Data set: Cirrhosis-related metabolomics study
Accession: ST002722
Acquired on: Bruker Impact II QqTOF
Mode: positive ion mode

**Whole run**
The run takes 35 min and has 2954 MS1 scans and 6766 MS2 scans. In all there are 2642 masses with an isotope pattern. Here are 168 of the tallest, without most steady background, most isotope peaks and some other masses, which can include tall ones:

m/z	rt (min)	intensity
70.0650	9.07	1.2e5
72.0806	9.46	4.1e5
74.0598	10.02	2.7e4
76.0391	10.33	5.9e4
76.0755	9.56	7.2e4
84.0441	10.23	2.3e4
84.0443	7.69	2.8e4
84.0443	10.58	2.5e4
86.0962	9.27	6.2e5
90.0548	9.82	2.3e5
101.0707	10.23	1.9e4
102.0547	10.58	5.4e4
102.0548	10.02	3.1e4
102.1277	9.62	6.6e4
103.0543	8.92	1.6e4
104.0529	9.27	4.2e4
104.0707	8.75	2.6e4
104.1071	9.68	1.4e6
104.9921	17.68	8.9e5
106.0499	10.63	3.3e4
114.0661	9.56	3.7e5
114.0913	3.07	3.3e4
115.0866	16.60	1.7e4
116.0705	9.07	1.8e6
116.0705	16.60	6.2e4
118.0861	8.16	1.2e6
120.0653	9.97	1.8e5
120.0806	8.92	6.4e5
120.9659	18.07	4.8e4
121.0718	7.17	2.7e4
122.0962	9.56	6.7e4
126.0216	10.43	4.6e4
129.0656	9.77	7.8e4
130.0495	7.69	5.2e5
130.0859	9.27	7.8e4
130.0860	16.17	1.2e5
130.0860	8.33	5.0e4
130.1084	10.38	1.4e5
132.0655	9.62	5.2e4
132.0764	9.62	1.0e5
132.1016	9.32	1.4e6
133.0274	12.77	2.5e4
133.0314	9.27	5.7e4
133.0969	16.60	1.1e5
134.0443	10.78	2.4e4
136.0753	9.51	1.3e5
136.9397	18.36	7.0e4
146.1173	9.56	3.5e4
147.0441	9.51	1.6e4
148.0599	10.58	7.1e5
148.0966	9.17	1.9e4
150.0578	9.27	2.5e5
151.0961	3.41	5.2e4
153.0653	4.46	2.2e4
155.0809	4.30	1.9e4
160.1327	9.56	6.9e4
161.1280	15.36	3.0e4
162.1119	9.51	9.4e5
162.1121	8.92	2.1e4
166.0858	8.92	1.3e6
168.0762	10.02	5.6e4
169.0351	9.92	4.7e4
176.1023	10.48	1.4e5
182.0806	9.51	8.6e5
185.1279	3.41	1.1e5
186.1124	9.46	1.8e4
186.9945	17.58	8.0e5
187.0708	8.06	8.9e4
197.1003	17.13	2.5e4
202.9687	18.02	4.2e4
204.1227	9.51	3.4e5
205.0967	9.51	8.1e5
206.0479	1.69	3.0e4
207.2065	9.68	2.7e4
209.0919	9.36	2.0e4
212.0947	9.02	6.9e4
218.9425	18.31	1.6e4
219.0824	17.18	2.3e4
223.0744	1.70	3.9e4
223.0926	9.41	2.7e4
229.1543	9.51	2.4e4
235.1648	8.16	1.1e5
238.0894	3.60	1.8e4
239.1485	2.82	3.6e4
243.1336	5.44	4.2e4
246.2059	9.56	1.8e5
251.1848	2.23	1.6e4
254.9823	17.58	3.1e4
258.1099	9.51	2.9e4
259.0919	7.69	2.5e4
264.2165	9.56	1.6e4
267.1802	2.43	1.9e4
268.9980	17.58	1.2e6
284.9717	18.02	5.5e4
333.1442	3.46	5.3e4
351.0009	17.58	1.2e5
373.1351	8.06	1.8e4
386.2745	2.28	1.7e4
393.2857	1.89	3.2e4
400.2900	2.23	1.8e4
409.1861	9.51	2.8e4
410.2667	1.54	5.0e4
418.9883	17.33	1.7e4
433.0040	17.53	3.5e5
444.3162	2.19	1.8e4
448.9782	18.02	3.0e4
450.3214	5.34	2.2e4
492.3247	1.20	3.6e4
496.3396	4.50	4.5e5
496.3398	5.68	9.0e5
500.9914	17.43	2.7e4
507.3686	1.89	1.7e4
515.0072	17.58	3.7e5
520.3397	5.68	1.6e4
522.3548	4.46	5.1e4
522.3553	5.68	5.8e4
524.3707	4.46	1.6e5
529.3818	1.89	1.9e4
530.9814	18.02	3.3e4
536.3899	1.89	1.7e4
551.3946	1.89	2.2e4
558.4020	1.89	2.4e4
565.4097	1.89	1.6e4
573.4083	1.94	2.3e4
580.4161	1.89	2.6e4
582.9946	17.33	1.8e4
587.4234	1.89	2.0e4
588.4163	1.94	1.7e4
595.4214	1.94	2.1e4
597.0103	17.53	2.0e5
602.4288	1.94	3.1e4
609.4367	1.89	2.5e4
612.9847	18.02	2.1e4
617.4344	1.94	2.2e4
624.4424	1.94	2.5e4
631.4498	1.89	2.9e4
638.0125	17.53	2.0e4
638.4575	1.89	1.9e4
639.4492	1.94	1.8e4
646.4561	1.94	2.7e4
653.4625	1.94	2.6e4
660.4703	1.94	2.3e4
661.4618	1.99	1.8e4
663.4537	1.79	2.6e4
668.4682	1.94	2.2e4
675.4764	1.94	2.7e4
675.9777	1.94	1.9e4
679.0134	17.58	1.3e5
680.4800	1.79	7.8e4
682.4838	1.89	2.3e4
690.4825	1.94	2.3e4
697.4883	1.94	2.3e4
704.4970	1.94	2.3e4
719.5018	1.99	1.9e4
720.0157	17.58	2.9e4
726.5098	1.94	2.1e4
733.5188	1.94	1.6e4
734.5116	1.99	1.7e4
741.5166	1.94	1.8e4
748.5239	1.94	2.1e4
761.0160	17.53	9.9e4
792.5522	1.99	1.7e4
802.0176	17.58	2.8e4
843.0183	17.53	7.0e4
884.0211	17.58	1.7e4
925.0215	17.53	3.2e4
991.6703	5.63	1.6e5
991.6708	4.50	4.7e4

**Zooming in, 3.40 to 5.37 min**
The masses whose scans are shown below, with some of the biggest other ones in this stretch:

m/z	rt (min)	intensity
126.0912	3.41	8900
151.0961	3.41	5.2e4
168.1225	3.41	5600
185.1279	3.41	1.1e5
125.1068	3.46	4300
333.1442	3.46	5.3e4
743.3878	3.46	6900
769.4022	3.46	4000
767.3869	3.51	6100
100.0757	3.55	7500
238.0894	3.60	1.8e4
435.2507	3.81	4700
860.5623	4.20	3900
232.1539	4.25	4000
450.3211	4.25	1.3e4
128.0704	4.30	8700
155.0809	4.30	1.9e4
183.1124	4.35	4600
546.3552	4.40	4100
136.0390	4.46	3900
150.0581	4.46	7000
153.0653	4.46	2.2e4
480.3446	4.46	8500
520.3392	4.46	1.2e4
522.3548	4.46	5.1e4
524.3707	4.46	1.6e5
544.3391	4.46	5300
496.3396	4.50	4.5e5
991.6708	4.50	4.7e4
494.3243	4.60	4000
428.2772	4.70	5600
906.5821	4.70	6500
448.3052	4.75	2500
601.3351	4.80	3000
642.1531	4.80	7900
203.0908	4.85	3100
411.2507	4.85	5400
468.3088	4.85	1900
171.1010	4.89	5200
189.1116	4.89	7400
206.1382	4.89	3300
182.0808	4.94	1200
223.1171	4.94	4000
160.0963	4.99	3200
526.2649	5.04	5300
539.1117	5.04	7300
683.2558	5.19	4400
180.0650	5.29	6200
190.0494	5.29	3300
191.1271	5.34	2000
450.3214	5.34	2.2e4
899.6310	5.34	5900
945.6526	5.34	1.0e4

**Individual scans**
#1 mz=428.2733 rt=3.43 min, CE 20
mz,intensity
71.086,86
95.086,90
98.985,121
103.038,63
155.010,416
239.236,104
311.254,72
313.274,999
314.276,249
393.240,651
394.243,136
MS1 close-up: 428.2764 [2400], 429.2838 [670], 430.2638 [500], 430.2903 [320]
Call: Fragments: 393.240 C19H38O6P+, 239.236 C16H31O+, 155.010 C3H8O5P+, 98.985 H4O4P+, 95.086 C7H11+, 71.086 C5H11+. Composition C19H43NO7P+; not identified further.

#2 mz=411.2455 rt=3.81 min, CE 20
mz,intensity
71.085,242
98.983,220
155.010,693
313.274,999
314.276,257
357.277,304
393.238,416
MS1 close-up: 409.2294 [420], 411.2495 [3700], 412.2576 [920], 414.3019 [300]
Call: Losses from the precursor: H2O to 393.238. Fragment formulas: 313.274 C19H37O3+, 155.010 C3H8O5P+. Likely the lipid LPA 16:0 (C19H39O7P, [M+H]+). Estimated probability 0.73.

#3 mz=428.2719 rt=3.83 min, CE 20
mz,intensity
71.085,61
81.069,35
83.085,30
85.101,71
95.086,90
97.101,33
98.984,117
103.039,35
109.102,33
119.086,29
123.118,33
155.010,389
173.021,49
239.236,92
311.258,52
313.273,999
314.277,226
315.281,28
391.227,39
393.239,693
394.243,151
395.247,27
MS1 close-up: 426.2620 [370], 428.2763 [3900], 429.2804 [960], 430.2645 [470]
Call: Ion formula probably C19H43NO7P+. Another ion of the same compound would help confirm this.

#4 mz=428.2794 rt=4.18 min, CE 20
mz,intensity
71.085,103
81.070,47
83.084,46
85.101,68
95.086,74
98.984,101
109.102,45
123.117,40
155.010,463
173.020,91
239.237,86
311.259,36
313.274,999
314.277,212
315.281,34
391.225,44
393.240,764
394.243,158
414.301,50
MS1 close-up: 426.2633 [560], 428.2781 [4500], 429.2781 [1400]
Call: Losses from the precursor: H2O + NH3 to 393.240. Assigned ions: 393.240 C19H38O6P+, 155.010 C3H8O5P+, 98.984 H4O4P+, 71.085 C5H11+. Composition C19H43NO7P+; not identified further. Estimated probability 0.98. Class: Glycerophospholipids.

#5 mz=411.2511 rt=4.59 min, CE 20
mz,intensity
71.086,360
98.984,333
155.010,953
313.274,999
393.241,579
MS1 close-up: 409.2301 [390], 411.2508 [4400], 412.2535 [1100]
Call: Losses from the precursor: H2O to 393.241, H3PO4 to 313.274. Fragment formulas: 393.241 C19H38O6P+, 313.274 C19H37O3+, 155.010 C3H8O5P+, 98.984 H4O4P+, 71.086 C5H11+. Likely the lipid LPA 16:0 (C19H39O7P, [M+H]+). Estimated probability 0.74.

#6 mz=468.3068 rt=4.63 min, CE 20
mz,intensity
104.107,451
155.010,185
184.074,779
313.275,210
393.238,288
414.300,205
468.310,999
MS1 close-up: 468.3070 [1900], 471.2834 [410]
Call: Fragment formulas: 393.238 C19H38O6P+, 104.107 C5H14NO+. Ion formula probably C22H47NO7P+. Estimated probability 0.78. Class: Glycerophospholipids.

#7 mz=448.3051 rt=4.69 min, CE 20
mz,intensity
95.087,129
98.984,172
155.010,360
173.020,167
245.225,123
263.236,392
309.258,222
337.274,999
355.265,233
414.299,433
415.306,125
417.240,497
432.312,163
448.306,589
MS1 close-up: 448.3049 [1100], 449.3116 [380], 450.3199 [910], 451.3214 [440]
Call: Losses from the precursor: C8H13NO5 to 245.225. Composition C26H42NO5+; not identified further. Estimated probability 0.90. Class: Steroids and steroid derivatives. This scan alone may not settle the call.

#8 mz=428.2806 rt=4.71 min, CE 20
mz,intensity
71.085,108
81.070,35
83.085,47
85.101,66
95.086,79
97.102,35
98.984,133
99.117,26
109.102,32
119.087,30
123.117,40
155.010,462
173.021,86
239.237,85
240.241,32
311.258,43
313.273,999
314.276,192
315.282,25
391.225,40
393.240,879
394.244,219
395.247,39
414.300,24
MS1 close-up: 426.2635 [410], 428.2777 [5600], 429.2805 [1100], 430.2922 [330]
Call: Losses from the precursor: H2O + NH3 to 393.240. Assigned product ions: 393.240 C19H38O6P+, 155.010 C3H8O5P+, 98.984 H4O4P+, 71.085 C5H11+. Composition C19H43NO7P+; not identified further. Estimated probability 0.98. Class: Glycerophospholipids.

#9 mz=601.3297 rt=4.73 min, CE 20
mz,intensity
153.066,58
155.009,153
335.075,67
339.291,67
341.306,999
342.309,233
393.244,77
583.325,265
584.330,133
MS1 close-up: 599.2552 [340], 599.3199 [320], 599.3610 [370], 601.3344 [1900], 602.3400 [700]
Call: A weak lead: LPI 18:0, C27H53O12P, [M+H]+. Estimated probability 0.58.

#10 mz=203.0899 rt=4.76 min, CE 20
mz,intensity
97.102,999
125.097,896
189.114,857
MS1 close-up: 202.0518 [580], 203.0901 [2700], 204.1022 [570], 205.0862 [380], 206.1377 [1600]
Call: Ion formula probably C9H15O5+. Another ion of the same compound would help confirm this. Estimated probability 0.62.

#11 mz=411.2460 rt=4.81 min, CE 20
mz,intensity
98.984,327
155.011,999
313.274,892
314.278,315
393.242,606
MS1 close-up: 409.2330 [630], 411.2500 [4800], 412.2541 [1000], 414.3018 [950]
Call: Fragment formulas: 393.242 C19H38O6P+, 313.274 C19H37O3+, 155.011 C3H8O5P+, 98.984 H4O4P+. Likely the lipid LPA 16:0 (C19H39O7P, [M+H]+). Estimated probability 0.74.

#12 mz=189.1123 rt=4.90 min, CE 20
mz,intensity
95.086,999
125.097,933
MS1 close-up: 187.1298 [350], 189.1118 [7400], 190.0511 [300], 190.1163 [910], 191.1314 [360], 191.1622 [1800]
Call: Losses from the precursor: CH2O2 + H2O to 125.097. [M+H]+ of C9H16O4; best candidate, uncertain: Azelaic acid, O=C(O)CCCCCCCC(=O)O. Estimated probability 0.60. Class: Fatty Acyls. Another ion of the same compound would help confirm this.

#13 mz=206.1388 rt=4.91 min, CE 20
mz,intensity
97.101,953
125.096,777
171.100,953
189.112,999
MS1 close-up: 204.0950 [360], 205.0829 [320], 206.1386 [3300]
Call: Elutes with scan 12, and together they fit one molecule, C9H16O4, as [M+H]+ there and [M+NH4]+ here. Losses from the precursor: NH3 to 189.112. Fragments: 189.112 C9H17O4+, 171.100 C9H15O3+, 125.096 C8H13O+, 97.101 C7H13+. [M+NH4]+ of C9H16O4; best candidate, uncertain: Azelaic acid, O=C(O)CCCCCCCC(=O)O. Estimated probability 0.68. Class: Fatty Acyls.
Candidates for C9H16O4 [M+NH4]+, with the chance of each:
- 0.68 Azelaic acid, O=C(O)CCCCCCCC(=O)O
- 0.05 Nonate, CCCCCC(CC(=O)O)C(=O)O
- 0.27 not listed

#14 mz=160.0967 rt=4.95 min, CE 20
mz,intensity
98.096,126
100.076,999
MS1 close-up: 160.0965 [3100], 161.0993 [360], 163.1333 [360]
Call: Losses from the precursor: C2H4O2 to 100.076. Peaks explained: 100.076 C5H10NO+, 98.096 C6H12N+. Ion C7H14NO3+, likely [M+H]+ of C7H13NO3; structure open. Estimated probability 0.95.
Candidates for C7H13NO3 [M+H]+, with the chance of each:
- 0.13 C2:0 N-Acyl 5-aminovaleric acid, CC(=O)NCCCCC(=O)O
- 0.87 not listed

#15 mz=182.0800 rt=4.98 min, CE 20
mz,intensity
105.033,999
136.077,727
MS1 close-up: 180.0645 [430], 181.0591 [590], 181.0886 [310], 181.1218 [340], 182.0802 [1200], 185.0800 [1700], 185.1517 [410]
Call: Ion C7H13NNaO3+, likely [M+Na]+ of C7H13NO3; structure open. Another ion of the same compound would help confirm this. Estimated probability 0.83.

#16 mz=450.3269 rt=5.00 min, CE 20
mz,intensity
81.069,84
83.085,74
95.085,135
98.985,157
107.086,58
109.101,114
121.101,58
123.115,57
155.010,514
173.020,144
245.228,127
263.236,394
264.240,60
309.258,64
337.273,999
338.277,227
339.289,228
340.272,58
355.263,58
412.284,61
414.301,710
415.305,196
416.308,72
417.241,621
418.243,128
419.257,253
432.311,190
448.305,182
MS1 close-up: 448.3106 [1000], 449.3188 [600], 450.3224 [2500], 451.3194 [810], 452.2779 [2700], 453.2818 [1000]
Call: Assigned product ions: 414.301 C26H40NO3+, 337.273 C21H37O3+. [M+H]+ of C26H43NO5; a weak lead is Glycoursodeoxycholic acid, CC(CCC(=O)NCC(=O)O)C1CCC2C3C(O)CC4CC(O)CCC4(C)C3CCC12C or something close to it. Estimated probability 0.65.
Candidates for C26H43NO5 [M+H]+, with the chance of each:
- 0.07 Glycoursodeoxycholic acid, CC(CCC(=O)NCC(=O)O)C1CCC2C3C(O)CC4CC(O)CCC4(C)C3CCC12C
- 0.07 glycodeoxycholic acid, CC(CCC(=O)NCC(=O)O)C1CCC2C3CCC4CC(O)CCC4(C)C3CC(O)C12C
- 0.86 not listed

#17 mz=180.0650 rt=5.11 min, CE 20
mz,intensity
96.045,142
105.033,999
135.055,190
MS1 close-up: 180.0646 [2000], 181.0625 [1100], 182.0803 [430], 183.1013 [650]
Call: Losses from the precursor: C2H5NO2 to 105.033. Likely Hippuric acid, O=C(O)CNC(=O)c1ccccc1 (C9H9NO3, [M+H]+). This scan alone may not settle the call. Estimated probability 0.87.
Candidates for C9H9NO3 [M+H]+, with the chance of each:
- 0.87 Hippuric acid, O=C(O)CNC(=O)c1ccccc1
- 0.13 not listed

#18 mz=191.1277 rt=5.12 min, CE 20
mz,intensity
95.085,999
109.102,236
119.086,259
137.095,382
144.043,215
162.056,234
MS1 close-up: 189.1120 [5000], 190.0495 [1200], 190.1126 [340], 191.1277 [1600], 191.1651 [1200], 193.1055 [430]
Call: Ion C9H19O4+, likely [M+H]+ of C9H18O4; structure open. Estimated probability 0.93.
Candidates for C9H18O4 [M+H]+, with the chance of each:
- 0.08 3,8-dihydroxynonanoic acid, CC(O)CCCCC(O)CC(=O)O
- 0.03 3,9-dihydroxynonanoic acid, O=C(O)CC(O)CCCCCCO
- 0.89 not listed

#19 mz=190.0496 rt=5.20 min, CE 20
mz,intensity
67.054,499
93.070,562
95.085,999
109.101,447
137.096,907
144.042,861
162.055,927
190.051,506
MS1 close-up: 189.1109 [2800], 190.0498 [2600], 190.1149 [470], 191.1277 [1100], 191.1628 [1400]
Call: Losses from the precursor: CO to 162.055. Composition C10H8NO3+; not identified further. This scan alone may not settle the call. Some main peaks are unassigned, so the spectrum may be mixed.

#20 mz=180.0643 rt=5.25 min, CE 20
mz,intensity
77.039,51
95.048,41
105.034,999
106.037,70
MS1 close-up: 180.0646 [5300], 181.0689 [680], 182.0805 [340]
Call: Losses from the precursor: C2H5NO2 to 105.034. Composition C9H10NO3+; not identified further. Estimated probability 0.98. Class: Benzene and substituted derivatives. This scan alone may not settle the call.

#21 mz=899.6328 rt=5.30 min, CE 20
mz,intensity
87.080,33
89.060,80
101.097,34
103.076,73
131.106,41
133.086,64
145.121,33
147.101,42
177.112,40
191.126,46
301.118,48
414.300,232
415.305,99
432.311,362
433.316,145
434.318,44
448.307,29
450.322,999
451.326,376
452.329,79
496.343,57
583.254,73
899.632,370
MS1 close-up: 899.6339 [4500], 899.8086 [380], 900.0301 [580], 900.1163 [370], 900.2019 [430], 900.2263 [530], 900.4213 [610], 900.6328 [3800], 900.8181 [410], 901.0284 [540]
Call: This mass peaks at the same time as that of scan 16, and the two masses fit one molecule, C26H43NO5, as [M+H]+ there and [2M+H]+ here. The ion is then C52H87N2O10+.

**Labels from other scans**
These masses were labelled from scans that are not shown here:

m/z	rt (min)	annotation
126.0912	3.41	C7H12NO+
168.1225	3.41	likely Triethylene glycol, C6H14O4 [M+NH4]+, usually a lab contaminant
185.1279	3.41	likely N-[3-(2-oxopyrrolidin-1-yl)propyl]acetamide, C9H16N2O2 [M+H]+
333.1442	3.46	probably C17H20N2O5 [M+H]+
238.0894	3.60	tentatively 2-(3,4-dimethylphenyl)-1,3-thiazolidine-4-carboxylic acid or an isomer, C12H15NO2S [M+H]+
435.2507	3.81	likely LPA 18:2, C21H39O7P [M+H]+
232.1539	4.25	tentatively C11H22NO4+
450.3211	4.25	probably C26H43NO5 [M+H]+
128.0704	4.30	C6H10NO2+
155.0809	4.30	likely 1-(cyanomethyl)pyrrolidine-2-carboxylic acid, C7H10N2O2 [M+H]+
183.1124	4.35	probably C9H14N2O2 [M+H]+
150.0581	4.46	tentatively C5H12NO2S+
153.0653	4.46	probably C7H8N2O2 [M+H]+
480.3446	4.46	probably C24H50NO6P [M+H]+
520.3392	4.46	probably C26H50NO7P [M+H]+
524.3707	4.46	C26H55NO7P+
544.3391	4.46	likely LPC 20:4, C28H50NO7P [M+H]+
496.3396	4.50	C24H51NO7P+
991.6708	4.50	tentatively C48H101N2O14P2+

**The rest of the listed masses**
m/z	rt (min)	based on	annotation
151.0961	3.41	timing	probably [M+H]+ of the molecule that gives 168.1225 (likely Triethylene glycol), usually a lab contaminant
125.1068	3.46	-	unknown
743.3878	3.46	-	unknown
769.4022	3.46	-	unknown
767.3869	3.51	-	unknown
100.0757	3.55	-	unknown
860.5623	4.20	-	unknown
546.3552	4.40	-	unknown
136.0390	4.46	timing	probably [M+H-NH3]+ of the molecule that gives 153.0653 (C7H8N2O2)
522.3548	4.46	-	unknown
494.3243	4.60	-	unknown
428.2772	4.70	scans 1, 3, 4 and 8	probably C19H43NO7P+
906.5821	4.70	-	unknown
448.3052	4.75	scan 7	probably C26H42NO5+
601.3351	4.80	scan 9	tentatively LPI 18:0, C27H53O12P [M+H]+
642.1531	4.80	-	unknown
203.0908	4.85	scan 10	tentatively C9H15O5+
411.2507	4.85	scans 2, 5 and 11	likely LPA 16:0, C19H39O7P [M+H]+
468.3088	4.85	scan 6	tentatively C22H47NO7P+
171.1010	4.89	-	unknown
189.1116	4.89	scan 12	tentatively Azelaic acid, C9H16O4 [M+H]+
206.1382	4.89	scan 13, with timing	probably [M+NH4]+ of the molecule that gives 189.1116 (tentatively Azelaic acid)
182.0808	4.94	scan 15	probably C7H13NO3 [M+Na]+
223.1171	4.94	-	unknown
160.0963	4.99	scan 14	probably C7H13NO3 [M+H]+
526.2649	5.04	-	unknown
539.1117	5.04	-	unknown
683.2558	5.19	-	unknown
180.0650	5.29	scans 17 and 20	likely Hippuric acid, C9H9NO3 [M+H]+
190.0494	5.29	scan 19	probably C10H8NO3+ (the spectrum may be mixed)
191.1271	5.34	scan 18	probably C9H18O4 [M+H]+
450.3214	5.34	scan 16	tentatively Glycoursodeoxycholic acid or an isomer, C26H43NO5 [M+H]+
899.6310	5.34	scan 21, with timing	probably [2M+H]+ of the molecule that gives 450.3214 (tentatively Glycoursodeoxycholic acid or an isomer)
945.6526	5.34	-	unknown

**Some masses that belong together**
- At 3.41 min, 2 masses probably come from one molecule, likely Triethylene glycol (C6H14O4), usually a lab contaminant: 168.1225 [M+NH4]+ and 151.0961 [M+H]+.
- At 4.46 min, 2 masses probably come from one molecule, C7H8N2O2: 153.0653 [M+H]+ and 136.0390 [M+H-NH3]+.
- At 4.89 min, 2 masses probably come from one molecule, tentatively Azelaic acid (C9H16O4): 189.1116 [M+H]+ and 206.1382 [M+NH4]+.
- At 5.34 min, 2 masses probably come from one molecule, tentatively Glycoursodeoxycholic acid or an isomer (C26H43NO5): 450.3214 [M+H]+ and 899.6310 [2M+H]+.